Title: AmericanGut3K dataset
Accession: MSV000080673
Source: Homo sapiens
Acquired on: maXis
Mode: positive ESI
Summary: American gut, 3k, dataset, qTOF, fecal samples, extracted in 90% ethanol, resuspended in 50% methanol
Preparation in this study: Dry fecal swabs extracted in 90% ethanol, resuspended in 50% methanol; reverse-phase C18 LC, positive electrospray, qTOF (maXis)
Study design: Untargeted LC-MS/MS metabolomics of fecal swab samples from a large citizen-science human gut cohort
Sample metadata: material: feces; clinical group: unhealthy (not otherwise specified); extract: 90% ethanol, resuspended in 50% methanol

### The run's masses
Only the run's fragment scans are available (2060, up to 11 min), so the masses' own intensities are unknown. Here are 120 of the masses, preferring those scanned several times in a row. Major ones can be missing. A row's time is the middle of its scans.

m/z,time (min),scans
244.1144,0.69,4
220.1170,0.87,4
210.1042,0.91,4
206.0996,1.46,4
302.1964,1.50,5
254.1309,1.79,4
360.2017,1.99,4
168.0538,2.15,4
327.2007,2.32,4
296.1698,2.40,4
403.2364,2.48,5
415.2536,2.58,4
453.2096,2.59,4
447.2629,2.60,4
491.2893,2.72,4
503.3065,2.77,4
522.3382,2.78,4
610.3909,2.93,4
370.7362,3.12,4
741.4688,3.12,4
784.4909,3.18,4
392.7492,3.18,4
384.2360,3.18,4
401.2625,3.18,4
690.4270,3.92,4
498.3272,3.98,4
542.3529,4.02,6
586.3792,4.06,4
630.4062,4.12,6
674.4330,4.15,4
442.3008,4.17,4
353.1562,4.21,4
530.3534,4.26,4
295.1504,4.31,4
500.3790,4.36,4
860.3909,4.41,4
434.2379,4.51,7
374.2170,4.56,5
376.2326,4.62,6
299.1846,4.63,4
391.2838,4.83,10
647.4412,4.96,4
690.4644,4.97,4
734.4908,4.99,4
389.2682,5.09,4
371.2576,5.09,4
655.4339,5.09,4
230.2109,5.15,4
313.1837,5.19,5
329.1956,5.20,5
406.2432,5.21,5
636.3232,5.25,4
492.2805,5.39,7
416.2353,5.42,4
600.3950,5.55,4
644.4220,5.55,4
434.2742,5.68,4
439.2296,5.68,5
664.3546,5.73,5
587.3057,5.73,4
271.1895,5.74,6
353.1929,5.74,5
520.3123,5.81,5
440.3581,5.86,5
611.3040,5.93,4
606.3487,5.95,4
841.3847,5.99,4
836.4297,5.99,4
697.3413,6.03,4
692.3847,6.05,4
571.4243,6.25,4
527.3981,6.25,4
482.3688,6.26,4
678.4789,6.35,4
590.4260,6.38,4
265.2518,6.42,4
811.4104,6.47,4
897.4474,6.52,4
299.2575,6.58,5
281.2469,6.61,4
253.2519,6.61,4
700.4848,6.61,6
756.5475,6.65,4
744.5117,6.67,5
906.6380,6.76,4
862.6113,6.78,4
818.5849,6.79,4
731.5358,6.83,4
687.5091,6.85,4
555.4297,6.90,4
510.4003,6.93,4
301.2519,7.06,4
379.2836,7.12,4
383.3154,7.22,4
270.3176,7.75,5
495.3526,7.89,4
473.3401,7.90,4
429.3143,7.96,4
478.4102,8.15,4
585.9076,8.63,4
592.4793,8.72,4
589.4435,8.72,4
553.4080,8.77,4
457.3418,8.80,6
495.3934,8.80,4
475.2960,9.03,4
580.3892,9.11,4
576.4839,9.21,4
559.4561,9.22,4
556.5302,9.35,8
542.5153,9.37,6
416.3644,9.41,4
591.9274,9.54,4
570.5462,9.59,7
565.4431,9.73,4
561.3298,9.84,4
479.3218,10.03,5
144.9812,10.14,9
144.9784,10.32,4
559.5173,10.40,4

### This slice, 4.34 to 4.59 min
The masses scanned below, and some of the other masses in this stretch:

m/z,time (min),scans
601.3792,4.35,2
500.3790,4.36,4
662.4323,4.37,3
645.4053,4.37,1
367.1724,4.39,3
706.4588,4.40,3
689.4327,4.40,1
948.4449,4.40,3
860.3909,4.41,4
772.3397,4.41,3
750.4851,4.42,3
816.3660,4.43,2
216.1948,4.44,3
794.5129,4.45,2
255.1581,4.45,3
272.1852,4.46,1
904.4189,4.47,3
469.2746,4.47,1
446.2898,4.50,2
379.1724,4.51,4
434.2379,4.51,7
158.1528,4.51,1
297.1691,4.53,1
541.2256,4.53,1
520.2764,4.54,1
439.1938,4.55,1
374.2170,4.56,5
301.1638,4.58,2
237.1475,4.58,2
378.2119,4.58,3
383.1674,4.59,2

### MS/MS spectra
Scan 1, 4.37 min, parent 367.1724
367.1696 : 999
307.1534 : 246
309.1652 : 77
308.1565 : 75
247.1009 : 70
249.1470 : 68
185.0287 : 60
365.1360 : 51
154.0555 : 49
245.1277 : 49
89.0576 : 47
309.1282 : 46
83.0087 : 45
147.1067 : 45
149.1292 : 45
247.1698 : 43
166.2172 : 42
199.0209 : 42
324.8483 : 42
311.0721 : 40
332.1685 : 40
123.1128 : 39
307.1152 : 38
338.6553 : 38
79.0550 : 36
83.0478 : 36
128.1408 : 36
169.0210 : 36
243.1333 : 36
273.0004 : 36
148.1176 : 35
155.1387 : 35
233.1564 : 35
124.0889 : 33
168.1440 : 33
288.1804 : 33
Ion formula probably C17H28NaO7+.

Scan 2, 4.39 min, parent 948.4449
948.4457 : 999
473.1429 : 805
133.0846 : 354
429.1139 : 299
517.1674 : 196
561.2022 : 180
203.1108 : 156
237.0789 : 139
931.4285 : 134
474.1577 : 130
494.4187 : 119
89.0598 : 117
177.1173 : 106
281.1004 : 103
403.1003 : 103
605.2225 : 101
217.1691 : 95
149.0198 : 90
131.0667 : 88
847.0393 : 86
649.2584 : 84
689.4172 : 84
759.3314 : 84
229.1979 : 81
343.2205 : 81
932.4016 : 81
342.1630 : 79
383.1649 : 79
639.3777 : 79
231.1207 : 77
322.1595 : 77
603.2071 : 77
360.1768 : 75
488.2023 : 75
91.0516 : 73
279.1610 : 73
Fragments with one fitting formula: 89.0598 C4H9O2+. Formula: undetermined. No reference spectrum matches.

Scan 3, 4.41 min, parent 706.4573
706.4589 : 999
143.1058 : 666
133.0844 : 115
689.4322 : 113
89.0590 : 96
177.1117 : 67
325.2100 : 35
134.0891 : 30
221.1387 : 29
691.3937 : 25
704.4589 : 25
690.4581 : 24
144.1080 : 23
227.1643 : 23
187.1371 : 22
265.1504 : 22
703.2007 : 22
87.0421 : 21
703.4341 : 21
Likely formula C32H64O15 ([M+NH4]+, ion C32H68NO15+). Confidence 0.92.
Ranked candidates for C32H64O15 [M+NH4]+:
  18% CCCCCC(=O)OCCOCCOCCOCCOCCOCCOCCOCCOCCOCCOCCOCCOCCO (in silico)
  82% not listed
Peak formulas, by exact mass:
  706.4589: C32H68NO15+ (precursor)
  143.1058: C8H15O2+
  89.0590: C4H9O2+

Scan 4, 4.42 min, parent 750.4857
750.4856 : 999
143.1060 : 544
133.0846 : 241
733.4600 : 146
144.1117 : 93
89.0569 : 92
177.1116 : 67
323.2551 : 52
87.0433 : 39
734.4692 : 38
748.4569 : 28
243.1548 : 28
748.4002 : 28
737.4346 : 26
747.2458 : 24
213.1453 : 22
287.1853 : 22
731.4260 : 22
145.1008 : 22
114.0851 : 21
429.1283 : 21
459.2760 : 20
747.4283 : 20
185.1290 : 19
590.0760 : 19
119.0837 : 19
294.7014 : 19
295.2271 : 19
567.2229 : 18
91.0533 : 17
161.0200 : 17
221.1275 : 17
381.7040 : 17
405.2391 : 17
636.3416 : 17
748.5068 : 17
Fragments with one fitting formula: 143.1060 C8H15O2+, 87.0433 C4H7O2+. Formula candidates: C40H68N3O10+ 0.12. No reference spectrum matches.

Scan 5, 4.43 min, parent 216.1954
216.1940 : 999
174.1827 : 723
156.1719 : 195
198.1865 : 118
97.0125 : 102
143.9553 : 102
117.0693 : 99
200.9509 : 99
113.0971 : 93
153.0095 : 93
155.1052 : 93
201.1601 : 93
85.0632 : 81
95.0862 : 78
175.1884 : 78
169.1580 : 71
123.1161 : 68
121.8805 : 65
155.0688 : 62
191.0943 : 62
The ion is C12H26NO2+. A better scan would help confirm this. Some main peaks are unassigned, so the spectrum may be mixed.

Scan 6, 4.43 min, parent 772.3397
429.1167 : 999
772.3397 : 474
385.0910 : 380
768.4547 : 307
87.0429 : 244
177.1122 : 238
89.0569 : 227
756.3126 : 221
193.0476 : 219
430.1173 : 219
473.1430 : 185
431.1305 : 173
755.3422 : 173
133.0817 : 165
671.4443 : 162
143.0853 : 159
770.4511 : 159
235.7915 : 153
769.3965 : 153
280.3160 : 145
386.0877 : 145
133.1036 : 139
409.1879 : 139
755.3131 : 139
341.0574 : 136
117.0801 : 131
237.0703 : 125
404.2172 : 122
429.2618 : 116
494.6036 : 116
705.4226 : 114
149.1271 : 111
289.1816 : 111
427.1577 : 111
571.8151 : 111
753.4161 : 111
Fragments with one fitting formula: 149.1271 C6H17N2O2+, 143.0853 C11H11+, 87.0429 C4H7O2+. Formula: undetermined. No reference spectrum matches.

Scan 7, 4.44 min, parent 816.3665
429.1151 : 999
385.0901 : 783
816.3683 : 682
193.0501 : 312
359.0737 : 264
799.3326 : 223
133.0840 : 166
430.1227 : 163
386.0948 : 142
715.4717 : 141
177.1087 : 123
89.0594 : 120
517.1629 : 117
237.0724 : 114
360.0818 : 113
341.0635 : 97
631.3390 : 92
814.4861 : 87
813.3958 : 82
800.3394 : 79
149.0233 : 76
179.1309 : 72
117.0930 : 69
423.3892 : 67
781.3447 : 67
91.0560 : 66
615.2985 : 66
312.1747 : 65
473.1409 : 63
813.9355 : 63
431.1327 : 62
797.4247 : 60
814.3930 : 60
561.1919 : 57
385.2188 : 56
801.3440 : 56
Losses from the precursor: NH3 to 799.3326. Fragments with one fitting formula: 89.0594 C4H9O2+. Formula: undetermined. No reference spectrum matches.

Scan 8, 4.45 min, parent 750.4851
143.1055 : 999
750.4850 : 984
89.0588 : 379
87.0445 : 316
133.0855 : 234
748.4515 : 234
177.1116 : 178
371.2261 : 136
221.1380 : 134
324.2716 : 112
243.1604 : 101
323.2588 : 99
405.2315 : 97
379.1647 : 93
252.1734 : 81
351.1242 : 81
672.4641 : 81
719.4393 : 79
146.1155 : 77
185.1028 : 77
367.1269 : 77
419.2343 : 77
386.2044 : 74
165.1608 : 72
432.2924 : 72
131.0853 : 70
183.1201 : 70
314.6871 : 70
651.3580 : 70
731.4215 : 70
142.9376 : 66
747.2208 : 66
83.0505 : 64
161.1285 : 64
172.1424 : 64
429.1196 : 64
Likely formula C34H68O16 ([M+NH4]+, ion C34H72NO16+). A better scan would help confirm this. Confidence 0.81.
Ranked candidates for C34H68O16 [M+NH4]+:
  16% CCCCCC(=O)OCCOCCOCCOCCOCCOCCOCCOCCOCCOCCOCCOCCOCCOCCO (in silico)
  84% not listed
Peak formulas, by exact mass:
  750.4850: C34H72NO16+ (precursor)
  719.4393: C33H67O16+ (CH5N lost)
  371.2261: C16H35O9+
  351.1242: C14H23O10+
  252.1734: C18H22N+
  243.1604: C16H21NO+•
  221.1380: C10H21O5+
  143.1055: C8H15O2+
  131.0853: C10H11+
  89.0588: C4H9O2+
  87.0445: C4H7O2+

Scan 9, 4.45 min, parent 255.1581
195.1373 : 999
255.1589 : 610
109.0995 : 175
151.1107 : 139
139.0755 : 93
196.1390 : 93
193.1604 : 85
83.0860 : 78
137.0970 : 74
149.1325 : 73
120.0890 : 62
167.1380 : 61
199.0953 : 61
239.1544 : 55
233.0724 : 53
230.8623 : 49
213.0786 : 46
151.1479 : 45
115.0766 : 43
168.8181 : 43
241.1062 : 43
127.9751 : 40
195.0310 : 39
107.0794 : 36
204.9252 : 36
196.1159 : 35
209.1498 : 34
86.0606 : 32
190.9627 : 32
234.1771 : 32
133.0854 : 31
Losses from the precursor: C6H10O4 to 109.0995. Formula candidates: C14H23O4+ 0.68. Top candidate: [M+H]+ of C14H22O4. Under C14H23O4+: fragment formulas: 199.0953 C10H15O4+, 195.1373 C12H19O2+, 151.1479 C11H19+, 151.1107 C10H15O+, 149.1325 C11H17+, 139.0755 C8H11O2+, 109.0995 C8H13+, 83.0860 C6H11+. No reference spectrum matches.

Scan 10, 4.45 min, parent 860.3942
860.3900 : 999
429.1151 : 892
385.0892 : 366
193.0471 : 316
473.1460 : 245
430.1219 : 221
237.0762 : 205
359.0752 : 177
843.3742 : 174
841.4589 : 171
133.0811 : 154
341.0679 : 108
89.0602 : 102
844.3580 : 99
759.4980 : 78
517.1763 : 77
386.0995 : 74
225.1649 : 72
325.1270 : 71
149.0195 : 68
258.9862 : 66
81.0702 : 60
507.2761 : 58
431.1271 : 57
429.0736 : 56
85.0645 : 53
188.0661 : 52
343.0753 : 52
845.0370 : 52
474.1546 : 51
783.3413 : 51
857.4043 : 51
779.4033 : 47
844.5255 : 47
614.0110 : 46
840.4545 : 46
Fragments with one fitting formula: 85.0645 C5H9O+, 81.0702 C6H9+. Formula: undetermined. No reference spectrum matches.

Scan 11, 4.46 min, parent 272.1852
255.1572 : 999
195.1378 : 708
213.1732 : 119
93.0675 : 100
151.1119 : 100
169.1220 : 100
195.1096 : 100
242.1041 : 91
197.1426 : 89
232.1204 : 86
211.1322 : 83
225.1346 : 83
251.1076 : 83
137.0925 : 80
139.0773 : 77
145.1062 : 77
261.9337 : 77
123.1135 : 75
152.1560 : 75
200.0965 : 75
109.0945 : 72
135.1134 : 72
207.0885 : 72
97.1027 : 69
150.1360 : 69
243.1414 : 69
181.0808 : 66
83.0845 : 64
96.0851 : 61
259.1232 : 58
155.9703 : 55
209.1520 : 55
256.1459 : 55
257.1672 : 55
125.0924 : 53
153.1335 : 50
The ion is C14H26NO4+. Confidence 0.92.
Peak formulas, by exact mass:
  255.1572: C14H23O4+ (NH3 lost)
  211.1322: C12H19O3+ (C2H7NO lost)
  209.1520: C13H21O2+ (CH5NO2 lost)
  195.1378: C12H19O2+ (C2H7NO2 lost)
  169.1220: C10H17O2+ (C4H9NO2 lost)
  83.0845: C6H11+ (C8H15NO4 lost)

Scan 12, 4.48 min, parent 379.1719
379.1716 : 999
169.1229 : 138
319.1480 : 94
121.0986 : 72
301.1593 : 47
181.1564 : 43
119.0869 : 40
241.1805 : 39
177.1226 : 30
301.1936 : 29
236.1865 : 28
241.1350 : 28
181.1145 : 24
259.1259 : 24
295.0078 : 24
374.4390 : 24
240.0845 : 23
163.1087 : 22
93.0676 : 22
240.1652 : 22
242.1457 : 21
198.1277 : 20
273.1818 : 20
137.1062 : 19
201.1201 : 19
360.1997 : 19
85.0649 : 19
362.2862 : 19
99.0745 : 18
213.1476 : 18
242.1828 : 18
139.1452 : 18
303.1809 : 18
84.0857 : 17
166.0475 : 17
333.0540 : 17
Ion formula probably C18H28NaO7+. A better scan would help confirm this.

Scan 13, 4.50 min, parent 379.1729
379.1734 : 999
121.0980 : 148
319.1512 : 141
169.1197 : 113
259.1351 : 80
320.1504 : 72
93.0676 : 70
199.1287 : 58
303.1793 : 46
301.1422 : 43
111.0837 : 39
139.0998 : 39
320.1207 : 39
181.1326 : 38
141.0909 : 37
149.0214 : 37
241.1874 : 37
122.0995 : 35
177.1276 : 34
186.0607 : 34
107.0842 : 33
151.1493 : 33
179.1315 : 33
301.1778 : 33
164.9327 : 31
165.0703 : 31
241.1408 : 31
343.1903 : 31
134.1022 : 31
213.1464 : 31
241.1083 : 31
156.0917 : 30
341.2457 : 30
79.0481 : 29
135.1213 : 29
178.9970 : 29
Losses from the precursor: C2H4O2 to 319.1512. Fragments with one fitting formula: 141.0909 C8H13O2+, 107.0842 C8H11+. Formula: undetermined. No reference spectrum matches.

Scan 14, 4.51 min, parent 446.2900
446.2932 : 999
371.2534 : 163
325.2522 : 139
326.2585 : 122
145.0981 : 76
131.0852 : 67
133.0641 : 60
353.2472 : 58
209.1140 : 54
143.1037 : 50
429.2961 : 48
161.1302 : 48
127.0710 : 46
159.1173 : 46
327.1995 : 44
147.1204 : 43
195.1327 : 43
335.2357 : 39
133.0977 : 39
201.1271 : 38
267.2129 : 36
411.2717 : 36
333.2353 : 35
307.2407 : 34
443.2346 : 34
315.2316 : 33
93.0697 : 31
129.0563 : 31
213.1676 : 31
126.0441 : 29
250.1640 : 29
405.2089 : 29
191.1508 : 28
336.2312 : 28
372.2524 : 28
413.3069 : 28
Fragments with one fitting formula: 131.0852 C10H11+, 93.0697 C7H9+. Formula: undetermined. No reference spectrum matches.

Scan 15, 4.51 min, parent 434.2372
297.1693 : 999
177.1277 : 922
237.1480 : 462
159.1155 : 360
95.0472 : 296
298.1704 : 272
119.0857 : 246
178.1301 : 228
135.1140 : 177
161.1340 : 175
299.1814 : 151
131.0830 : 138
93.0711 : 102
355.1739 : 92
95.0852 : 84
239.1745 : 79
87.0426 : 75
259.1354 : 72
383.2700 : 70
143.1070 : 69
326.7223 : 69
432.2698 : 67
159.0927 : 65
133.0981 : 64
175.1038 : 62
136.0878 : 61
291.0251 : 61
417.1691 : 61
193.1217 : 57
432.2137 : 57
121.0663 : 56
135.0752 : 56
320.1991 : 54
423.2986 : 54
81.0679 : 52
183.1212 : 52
Ion formula probably C20H36NO9+. A better scan would help confirm this.

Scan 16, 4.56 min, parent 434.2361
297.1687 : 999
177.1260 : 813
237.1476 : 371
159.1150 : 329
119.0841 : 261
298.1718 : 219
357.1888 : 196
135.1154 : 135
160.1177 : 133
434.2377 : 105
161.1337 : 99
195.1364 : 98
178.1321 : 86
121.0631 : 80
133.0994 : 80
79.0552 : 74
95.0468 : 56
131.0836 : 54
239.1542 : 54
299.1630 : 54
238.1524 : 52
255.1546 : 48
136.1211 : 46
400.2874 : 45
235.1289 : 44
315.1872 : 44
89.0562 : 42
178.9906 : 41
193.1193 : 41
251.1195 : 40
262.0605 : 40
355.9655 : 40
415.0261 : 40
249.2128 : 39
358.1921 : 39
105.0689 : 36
Likely formula C20H32O9 ([M+NH4]+, ion C20H36NO9+). Confidence 0.94. Likely class: Carboxylic acids and derivatives.
Peak formulas, by exact mass:
  434.2377: C20H36NO9+ (precursor)
  357.1888: C18H29O7+ (C2H7NO2 lost)
  299.1630: C19H23O3+
  297.1687: C16H25O5+ (C4H11NO4 lost)
  237.1476: C14H21O3+ (C6H15NO6 lost)
  195.1364: C12H19O2+
  177.1260: C12H17O+
  159.1150: C12H15+
  135.1154: C10H15+
  133.0994: C10H13+
  131.0836: C10H11+
  121.0631: C8H9O+
  119.0841: C9H11+

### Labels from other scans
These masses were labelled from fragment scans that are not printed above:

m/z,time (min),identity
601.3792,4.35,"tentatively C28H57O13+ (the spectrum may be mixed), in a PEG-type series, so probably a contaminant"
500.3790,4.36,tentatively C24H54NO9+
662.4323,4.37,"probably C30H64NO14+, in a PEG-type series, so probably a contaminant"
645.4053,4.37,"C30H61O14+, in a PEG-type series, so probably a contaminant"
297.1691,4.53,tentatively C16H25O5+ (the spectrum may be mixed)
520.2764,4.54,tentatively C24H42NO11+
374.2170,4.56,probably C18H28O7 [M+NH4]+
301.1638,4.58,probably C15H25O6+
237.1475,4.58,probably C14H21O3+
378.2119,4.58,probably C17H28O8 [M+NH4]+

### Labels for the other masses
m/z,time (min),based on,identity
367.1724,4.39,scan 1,tentatively C17H28NaO7+
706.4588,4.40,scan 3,"probably C32H64O15 [M+NH4]+, in a PEG-type series, so probably a contaminant"
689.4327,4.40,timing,"probably [M+H]+ of the molecule that gives 706.4588 (C32H64O15), in a PEG-type series, so probably a contaminant"
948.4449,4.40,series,"likely a PEG-type polymer or detergent, one of a series 44.026 Da apart in neutral mass"
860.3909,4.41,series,"likely a PEG-type polymer or detergent, one of a series 44.026 Da apart in neutral mass"
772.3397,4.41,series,"likely a PEG-type polymer or detergent, one of a series 44.026 Da apart in neutral mass"
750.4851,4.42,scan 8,"probably C34H68O16 [M+NH4]+, in a PEG-type series, so probably a contaminant"
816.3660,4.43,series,"likely a PEG-type polymer or detergent, one of a series 44.026 Da apart in neutral mass"
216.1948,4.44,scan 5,probably C12H26NO2+ (the spectrum may be mixed)
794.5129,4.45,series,"likely a PEG-type polymer or detergent, one of a series 44.026 Da apart in neutral mass"
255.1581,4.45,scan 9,unlabelled
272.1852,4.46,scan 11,C14H26NO4+
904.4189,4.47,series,"likely a PEG-type polymer or detergent, one of a series 44.026 Da apart in neutral mass"
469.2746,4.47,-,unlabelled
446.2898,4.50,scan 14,unlabelled
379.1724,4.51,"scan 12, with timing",probably [M+Na]+ of the molecule that gives 374.2170 (C18H28O7)
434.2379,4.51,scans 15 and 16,probably C20H32O9 [M+NH4]+
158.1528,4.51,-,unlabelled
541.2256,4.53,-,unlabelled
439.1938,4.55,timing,probably [M+Na]+ of the molecule that gives 434.2379 (C20H32O9)
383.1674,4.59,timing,probably [M+Na]+ of the molecule that gives 378.2119 (C17H28O8)

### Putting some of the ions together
- At 4.40 min, 2 masses probably come from one molecule, C32H64O15, in a PEG-type series, so probably a contaminant: 706.4588 [M+NH4]+ and 689.4327 [M+H]+.
- At 4.51 min, 2 masses probably come from one molecule, C20H32O9: 434.2379 [M+NH4]+ and 439.1938 [M+Na]+.
- At 4.56 min, 2 masses probably come from one molecule, C18H28O7: 374.2170 [M+NH4]+ and 379.1724 [M+Na]+.
- At 4.58 min, 2 masses probably come from one molecule, C17H28O8: 378.2119 [M+NH4]+ and 383.1674 [M+Na]+.